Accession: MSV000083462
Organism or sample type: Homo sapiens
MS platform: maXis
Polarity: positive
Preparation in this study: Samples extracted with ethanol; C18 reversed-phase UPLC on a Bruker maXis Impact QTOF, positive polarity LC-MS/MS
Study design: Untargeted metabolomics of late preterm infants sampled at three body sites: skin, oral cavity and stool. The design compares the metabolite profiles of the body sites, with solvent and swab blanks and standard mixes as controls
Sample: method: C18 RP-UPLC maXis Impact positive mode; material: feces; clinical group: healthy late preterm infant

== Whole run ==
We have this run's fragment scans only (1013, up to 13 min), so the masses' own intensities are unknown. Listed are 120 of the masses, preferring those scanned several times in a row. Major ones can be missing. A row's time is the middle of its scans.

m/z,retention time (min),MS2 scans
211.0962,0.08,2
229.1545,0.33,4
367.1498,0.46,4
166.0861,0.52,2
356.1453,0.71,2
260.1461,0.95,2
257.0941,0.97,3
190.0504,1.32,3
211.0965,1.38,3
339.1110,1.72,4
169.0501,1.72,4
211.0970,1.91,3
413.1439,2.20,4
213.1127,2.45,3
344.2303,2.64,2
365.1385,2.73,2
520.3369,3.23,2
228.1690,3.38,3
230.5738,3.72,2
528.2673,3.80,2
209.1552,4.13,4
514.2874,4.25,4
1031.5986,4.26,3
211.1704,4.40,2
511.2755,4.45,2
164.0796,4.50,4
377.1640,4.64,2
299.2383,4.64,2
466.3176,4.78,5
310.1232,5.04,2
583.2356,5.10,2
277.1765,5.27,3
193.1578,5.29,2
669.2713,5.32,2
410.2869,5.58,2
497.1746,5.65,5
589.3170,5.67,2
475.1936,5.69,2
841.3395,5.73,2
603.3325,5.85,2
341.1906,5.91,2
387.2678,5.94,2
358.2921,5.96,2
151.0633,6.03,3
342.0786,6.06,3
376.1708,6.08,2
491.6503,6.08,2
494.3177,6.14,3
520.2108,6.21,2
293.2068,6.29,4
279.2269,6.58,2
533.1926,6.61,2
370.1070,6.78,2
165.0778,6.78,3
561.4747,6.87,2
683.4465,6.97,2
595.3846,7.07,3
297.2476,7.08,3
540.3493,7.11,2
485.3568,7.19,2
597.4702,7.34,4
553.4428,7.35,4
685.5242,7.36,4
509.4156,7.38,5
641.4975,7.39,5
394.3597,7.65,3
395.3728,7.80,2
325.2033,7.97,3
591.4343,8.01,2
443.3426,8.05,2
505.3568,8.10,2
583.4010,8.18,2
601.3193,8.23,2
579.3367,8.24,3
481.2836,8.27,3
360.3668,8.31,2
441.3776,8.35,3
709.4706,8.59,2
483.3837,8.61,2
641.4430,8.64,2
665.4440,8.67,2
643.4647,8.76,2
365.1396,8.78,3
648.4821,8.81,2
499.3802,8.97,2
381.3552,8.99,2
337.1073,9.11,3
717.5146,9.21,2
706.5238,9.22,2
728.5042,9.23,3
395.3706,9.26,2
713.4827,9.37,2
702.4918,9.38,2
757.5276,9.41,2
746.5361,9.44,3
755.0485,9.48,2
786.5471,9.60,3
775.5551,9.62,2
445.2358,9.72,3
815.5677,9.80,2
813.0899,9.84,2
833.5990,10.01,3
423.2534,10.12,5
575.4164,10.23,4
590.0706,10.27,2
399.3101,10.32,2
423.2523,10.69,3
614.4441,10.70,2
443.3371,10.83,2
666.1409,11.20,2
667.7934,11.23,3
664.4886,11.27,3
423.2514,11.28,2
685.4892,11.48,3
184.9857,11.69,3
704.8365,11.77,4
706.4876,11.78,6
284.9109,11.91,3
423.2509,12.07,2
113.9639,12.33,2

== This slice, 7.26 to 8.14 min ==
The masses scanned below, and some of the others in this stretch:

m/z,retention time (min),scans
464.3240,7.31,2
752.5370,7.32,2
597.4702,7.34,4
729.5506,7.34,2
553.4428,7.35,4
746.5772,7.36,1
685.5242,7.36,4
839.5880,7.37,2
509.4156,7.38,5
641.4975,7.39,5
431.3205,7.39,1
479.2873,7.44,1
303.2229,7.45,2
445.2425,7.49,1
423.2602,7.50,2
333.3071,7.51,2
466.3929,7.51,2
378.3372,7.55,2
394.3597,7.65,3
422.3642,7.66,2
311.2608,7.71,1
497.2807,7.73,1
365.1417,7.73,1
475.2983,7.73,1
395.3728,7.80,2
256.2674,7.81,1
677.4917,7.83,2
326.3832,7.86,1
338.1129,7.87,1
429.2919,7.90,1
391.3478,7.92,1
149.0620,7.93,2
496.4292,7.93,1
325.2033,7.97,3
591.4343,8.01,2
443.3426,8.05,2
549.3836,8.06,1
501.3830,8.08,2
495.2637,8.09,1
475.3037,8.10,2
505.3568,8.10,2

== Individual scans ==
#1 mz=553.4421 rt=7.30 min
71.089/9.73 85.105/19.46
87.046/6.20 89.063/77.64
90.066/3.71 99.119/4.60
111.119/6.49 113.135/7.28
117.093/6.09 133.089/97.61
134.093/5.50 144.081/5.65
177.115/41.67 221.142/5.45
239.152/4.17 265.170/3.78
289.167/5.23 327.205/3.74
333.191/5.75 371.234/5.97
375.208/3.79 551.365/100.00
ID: Ion formula probably C28H61N2O8+. Another ion of the same compound would help confirm this. Much of the strong signal is not assigned to this ion.

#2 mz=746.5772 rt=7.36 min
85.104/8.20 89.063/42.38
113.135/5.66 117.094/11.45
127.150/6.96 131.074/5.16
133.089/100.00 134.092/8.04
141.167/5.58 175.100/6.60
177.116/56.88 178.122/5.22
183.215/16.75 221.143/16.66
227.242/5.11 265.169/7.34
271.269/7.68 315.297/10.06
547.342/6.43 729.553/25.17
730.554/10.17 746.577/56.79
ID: Losses from the precursor: NH3 to 729.553. Low-mass fragments fit 127.150 C9H19+. Formula: undetermined. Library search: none.

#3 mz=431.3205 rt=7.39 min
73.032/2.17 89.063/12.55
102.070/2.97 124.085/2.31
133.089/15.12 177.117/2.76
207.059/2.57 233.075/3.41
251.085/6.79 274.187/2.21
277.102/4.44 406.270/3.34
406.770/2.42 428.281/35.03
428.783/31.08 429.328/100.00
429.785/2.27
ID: Ion formula probably C27H43O4+. This spectrum alone may not be enough to confirm it. Much of the strong signal is not assigned to this ion.

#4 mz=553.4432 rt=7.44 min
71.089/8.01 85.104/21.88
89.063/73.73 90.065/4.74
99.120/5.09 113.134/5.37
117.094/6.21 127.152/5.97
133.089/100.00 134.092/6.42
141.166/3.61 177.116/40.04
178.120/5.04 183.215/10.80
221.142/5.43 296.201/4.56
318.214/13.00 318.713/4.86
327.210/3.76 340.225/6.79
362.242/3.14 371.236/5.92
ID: Ion formula probably C28H61N2O8+. Another ion of the same compound would help confirm this. Confidence 0.85.
Peaks:
  113.134 C8H17+
  296.201 C20H26NO+

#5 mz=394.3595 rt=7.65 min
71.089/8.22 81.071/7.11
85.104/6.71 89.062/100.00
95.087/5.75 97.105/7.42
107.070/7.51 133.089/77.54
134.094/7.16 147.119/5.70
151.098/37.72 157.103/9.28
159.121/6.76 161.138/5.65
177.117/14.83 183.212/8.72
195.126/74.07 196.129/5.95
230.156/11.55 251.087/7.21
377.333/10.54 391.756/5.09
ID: Losses from the precursor: NH3 to 377.333. Low-mass fragments fit 107.070 C4H11O3+, 95.087 C7H11+, 89.062 C4H9O2+, 81.071 C6H9+. Often a marker: 89.062 (polyethylene glycol unit); isomers are possible. Formula: undetermined. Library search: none.

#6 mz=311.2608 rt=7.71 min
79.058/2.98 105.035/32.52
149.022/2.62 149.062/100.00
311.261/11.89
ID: Ion formula probably C19H35O3+. Another ion of the same compound would help confirm this. Much of the strong signal is not assigned to this ion.

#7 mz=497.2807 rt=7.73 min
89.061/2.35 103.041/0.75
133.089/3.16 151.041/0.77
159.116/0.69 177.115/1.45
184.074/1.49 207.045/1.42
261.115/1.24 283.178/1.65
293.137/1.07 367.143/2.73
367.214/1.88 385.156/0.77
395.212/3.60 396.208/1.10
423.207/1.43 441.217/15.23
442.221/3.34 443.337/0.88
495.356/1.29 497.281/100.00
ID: Losses from the precursor: C4H8 to 441.217. Low-mass fragments fit 89.061 C4H9O2+. Often a marker: 89.061 (polyethylene glycol unit); isomers are possible. Formula: undetermined. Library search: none.

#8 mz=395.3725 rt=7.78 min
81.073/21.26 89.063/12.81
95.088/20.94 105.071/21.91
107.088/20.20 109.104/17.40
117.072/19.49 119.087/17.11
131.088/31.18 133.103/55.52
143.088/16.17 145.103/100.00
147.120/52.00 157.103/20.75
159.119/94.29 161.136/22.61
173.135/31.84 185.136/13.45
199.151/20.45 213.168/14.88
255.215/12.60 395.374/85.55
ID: Ion formula probably C29H47+. Confidence 0.88. Class: Steroids and steroid derivatives. A better scan would help confirm this.
Peaks:
  95.088 C7H11+
  105.071 C8H9+
  117.072 C9H9+
  119.087 C9H11+
  131.088 C10H11+
  133.103 C10H13+
  143.088 C11H11+
  145.103 C11H13+
  157.103 C12H13+
  159.119 C12H15+
  173.135 C13H17+
  185.136 C14H17+
  199.151 C15H19+ loss of C14H28
  255.215 C19H27+ loss of C10H20
  395.374 C29H47+ (precursor)

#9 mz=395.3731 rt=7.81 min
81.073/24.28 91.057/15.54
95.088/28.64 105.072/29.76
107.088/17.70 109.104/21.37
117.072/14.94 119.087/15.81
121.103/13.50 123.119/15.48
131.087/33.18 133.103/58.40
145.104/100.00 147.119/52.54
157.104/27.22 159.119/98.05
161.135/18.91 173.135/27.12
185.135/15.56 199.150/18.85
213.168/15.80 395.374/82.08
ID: Ion formula probably C29H47+. Confidence 0.89. Class: Steroids and steroid derivatives. A better scan would help confirm this.
Peaks:
  95.088 C7H11+
  105.072 C8H9+
  117.072 C9H9+
  119.087 C9H11+
  121.103 C9H13+
  123.119 C9H15+
  131.087 C10H11+
  133.103 C10H13+
  145.104 C11H13+
  147.119 C11H15+
  157.104 C12H13+
  159.119 C12H15+
  161.135 C12H17+
  173.135 C13H17+
  185.135 C14H17+
  199.150 C15H19+ loss of C14H28
  395.374 C29H47+ (precursor)

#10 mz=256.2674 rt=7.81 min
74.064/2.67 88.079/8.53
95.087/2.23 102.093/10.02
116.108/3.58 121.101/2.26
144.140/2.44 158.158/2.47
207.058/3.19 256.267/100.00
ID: Likely formula C16H33NO ([M+H]+, ion C16H34NO+). A better scan would help confirm this. Confidence 0.84.
Peaks:
  95.087 C7H11+
  102.093 C5H12NO+ loss of C11H22
  116.108 C6H14NO+ loss of C10H20
  121.101 C9H13+
  144.140 C8H18NO+ loss of C8H16
  256.267 C16H34NO+ (precursor)
Possible structures for C16H33NO [M+H]+ (probability):
  Palmitamide, CCCCCCCCCCCCCCCC(N)=O: 0.26
  not listed: 0.74

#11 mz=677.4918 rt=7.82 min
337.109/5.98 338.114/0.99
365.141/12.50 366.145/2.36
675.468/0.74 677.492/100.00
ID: Ion formula probably C34H70NaO11+. Another ion of the same compound would help confirm this.

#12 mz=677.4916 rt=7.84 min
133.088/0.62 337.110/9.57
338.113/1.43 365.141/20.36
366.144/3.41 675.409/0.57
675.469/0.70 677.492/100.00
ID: Ion formula probably C34H70NaO11+. Another ion of the same compound would help confirm this.

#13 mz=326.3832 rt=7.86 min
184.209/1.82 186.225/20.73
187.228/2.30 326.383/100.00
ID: [M]+ of C22H48N; a weak lead is Didecyl-dimethylammonium, CCCCCCCCCC[N+](C)(C)CCCCCCCCCC or something close to it. Confidence 0.66. Class: Organonitrogen compounds. A better scan would help confirm this.
Peaks:
  184.209 C12H26N+ loss of C10H22
  186.225 C12H28N+ loss of C10H20
  326.383 C22H48N+ (precursor)

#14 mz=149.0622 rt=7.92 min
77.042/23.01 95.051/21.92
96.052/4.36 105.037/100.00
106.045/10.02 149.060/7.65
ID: Ranked ion formulas (unconfirmed): C6H13O2S+ 0.30. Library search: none.

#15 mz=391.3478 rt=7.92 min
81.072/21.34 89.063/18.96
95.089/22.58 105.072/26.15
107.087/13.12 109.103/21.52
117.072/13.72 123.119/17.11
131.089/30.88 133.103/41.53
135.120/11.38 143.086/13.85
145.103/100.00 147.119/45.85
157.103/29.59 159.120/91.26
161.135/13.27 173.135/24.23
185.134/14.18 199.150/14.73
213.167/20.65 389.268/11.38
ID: Low-mass fragments fit 123.119 C9H15+, 109.103 C8H13+, 107.087 C8H11+. Formula: undetermined. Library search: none.

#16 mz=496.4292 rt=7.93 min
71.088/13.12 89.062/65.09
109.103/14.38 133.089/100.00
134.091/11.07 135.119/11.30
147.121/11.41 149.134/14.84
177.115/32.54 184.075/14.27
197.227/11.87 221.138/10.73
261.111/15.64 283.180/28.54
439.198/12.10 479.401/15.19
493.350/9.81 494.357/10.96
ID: Losses from the precursor: NH3 to 479.401. Low-mass fragments fit 149.134 C11H17+, 135.119 C10H15+, 109.103 C8H13+, 71.088 C5H11+. Formula: undetermined. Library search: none.

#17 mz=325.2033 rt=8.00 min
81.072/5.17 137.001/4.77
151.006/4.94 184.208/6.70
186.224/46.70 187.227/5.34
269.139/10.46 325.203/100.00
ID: Losses from the precursor: C4H8 to 269.139. Low-mass fragments fit 81.072 C6H9+. Formula: undetermined. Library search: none.

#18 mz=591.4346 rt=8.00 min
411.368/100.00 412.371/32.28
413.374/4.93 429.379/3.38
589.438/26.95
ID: Ion formula probably C35H59O7+. A better scan would help confirm this. Confidence 0.67.
Peaks:
  411.368 C29H47O+ loss of C6H12O6
Possible structures for C35H58O7 [M+H]+ (probability):
  CCC(CCC(C)C1CCC2C3C(=O)C=C4CC(OC5OC(CO)C(O)C(O)C5O)CCC4(C)C3CCC12C)C(C)C: 0.18
  not listed: 0.82

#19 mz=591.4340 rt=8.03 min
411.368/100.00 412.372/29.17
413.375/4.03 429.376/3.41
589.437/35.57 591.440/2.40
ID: Ion formula probably C35H59O7+. A better scan would help confirm this. Confidence 0.69.
Peaks:
  411.368 C29H47O+ loss of C6H12O6
Possible structures for C35H58O7 [M+H]+ (probability):
  CCC(CCC(C)C1CCC2C3C(=O)C=C4CC(OC5OC(CO)C(O)C(O)C5O)CCC4(C)C3CCC12C)C(C)C: 0.30
  not listed: 0.70

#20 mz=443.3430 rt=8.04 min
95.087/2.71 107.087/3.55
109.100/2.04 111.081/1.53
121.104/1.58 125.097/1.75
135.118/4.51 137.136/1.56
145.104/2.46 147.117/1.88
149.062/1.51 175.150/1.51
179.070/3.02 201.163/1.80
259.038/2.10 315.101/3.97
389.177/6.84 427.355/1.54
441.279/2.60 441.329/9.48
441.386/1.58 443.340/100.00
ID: Low-mass fragments fit 107.087 C8H11+, 95.087 C7H11+. Formula: undetermined. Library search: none.

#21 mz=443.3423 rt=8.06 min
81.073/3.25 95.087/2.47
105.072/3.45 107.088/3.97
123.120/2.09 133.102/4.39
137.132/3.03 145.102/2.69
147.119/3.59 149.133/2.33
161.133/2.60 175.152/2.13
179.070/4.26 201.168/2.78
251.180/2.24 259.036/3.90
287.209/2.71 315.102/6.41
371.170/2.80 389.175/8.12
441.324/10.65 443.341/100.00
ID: Low-mass fragments fit 107.088 C8H11+, 95.087 C7H11+. Formula: undetermined. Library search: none.

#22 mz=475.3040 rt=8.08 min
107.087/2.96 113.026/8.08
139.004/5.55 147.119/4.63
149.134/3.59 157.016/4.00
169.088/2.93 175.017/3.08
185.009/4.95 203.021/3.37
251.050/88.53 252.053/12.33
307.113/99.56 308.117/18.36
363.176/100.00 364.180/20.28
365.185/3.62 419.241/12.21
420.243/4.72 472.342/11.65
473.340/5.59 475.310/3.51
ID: Likely formula C28H43O4P ([M+H]+, ion C28H44O4P+). Confidence 0.88. Class: Organic phosphoric acids and derivatives.
Peaks:
  147.119 C11H15+
  307.113 C16H20O4P+ loss of C12H24
  363.176 C20H28O4P+ loss of C8H16
  419.241 C24H36O4P+ loss of C4H8

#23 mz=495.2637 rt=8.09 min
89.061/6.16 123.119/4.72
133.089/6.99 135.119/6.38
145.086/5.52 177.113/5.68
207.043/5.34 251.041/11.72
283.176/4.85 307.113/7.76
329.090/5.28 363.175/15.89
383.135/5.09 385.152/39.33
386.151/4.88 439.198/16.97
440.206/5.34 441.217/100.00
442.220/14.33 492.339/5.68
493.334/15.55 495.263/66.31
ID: Ion formula probably C30H40O4P+. A better scan would help confirm this. Confidence 0.76.
Peaks:
  123.119 C9H15+
  135.119 C10H15+
  307.113 C16H20O4P+ loss of C14H20
  441.217 C26H34O4P+ loss of C4H6
  495.263 C30H40O4P+ (precursor)
Possible structures for C30H39O4P [M+H]+ (probability):
  tris(4-tert-butylphenyl) phosphate, CC(C)(C)c1ccc(OP(=O)(Oc2ccc(C(C)(C)C)cc2)Oc2ccc(C(C)(C)C)cc2)cc1: 0.25
  tris[4-(2-methylpropyl)phenyl] phosphate, CC(C)Cc1ccc(OP(=O)(Oc2ccc(CC(C)C)cc2)Oc2ccc(CC(C)C)cc2)cc1: 0.09
  Tris(tert-butylphenyl) phosphate, CC(C)(C)c1ccccc1OP(=O)(Oc1ccccc1C(C)(C)C)Oc1ccccc1C(C)(C)C: 0.04
  not listed: 0.62

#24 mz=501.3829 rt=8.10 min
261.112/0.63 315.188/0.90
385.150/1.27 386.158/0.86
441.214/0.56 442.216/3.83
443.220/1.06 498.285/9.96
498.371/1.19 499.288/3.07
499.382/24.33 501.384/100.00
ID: Ion formula probably C26H54NaO7+. Another ion of the same compound would help confirm this.

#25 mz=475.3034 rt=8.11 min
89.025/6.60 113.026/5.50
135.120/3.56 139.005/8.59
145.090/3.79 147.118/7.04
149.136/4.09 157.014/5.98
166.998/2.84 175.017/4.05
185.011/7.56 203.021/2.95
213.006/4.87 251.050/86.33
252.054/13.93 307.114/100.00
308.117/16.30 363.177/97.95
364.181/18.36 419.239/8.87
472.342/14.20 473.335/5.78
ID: Likely formula C28H43O4P ([M+H]+, ion C28H44O4P+). Confidence 0.87. Class: Organic phosphoric acids and derivatives.
Peaks:
  147.118 C11H15+
  307.114 C16H20O4P+ loss of C12H24
  363.177 C20H28O4P+ loss of C8H16
  419.239 C24H36O4P+ loss of C4H8

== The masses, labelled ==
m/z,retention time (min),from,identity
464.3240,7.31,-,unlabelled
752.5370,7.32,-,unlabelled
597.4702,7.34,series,"likely an ethoxylated polymer, in a series with steps of C2H4O"
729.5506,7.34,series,"likely an ethoxylated polymer, in a series with steps of C2H4O"
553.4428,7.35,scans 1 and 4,tentatively C28H61N2O8+ (the spectrum may be mixed)
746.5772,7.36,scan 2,unlabelled
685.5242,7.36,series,"likely an ethoxylated polymer, in a series with steps of C2H4O"
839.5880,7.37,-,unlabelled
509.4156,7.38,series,"likely an ethoxylated polymer, in a series with steps of C2H4O"
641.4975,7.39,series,"likely an ethoxylated polymer, in a series with steps of C2H4O"
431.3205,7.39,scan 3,tentatively C27H43O4+ (the spectrum may be mixed)
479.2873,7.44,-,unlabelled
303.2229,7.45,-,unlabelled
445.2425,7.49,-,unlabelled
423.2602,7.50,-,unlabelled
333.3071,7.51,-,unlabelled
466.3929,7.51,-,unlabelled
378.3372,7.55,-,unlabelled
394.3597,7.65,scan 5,unlabelled
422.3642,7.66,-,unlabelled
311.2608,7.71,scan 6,tentatively C19H35O3+ (the spectrum may be mixed)
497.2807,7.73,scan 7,unlabelled
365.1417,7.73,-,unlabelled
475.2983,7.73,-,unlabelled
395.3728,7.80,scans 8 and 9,tentatively C29H47+
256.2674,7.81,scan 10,probably C16H33NO [M+H]+
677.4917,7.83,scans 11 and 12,tentatively C34H70NaO11+
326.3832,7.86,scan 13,"tentatively Didecyl-dimethylammonium or an isomer, C22H48N [M]+, usually a lab contaminant"
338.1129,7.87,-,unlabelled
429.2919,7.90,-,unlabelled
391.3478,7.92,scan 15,unlabelled
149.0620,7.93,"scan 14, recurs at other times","unlabelled (perhaps background, or a peak's tail)"
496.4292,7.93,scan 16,unlabelled
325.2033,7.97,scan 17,unlabelled
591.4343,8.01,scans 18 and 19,tentatively C35H59O7+
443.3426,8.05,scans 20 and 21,unlabelled
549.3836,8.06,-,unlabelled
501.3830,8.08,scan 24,tentatively C26H54NaO7+
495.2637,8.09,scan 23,tentatively C30H40O4P+
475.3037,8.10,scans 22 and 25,probably C28H43O4P [M+H]+
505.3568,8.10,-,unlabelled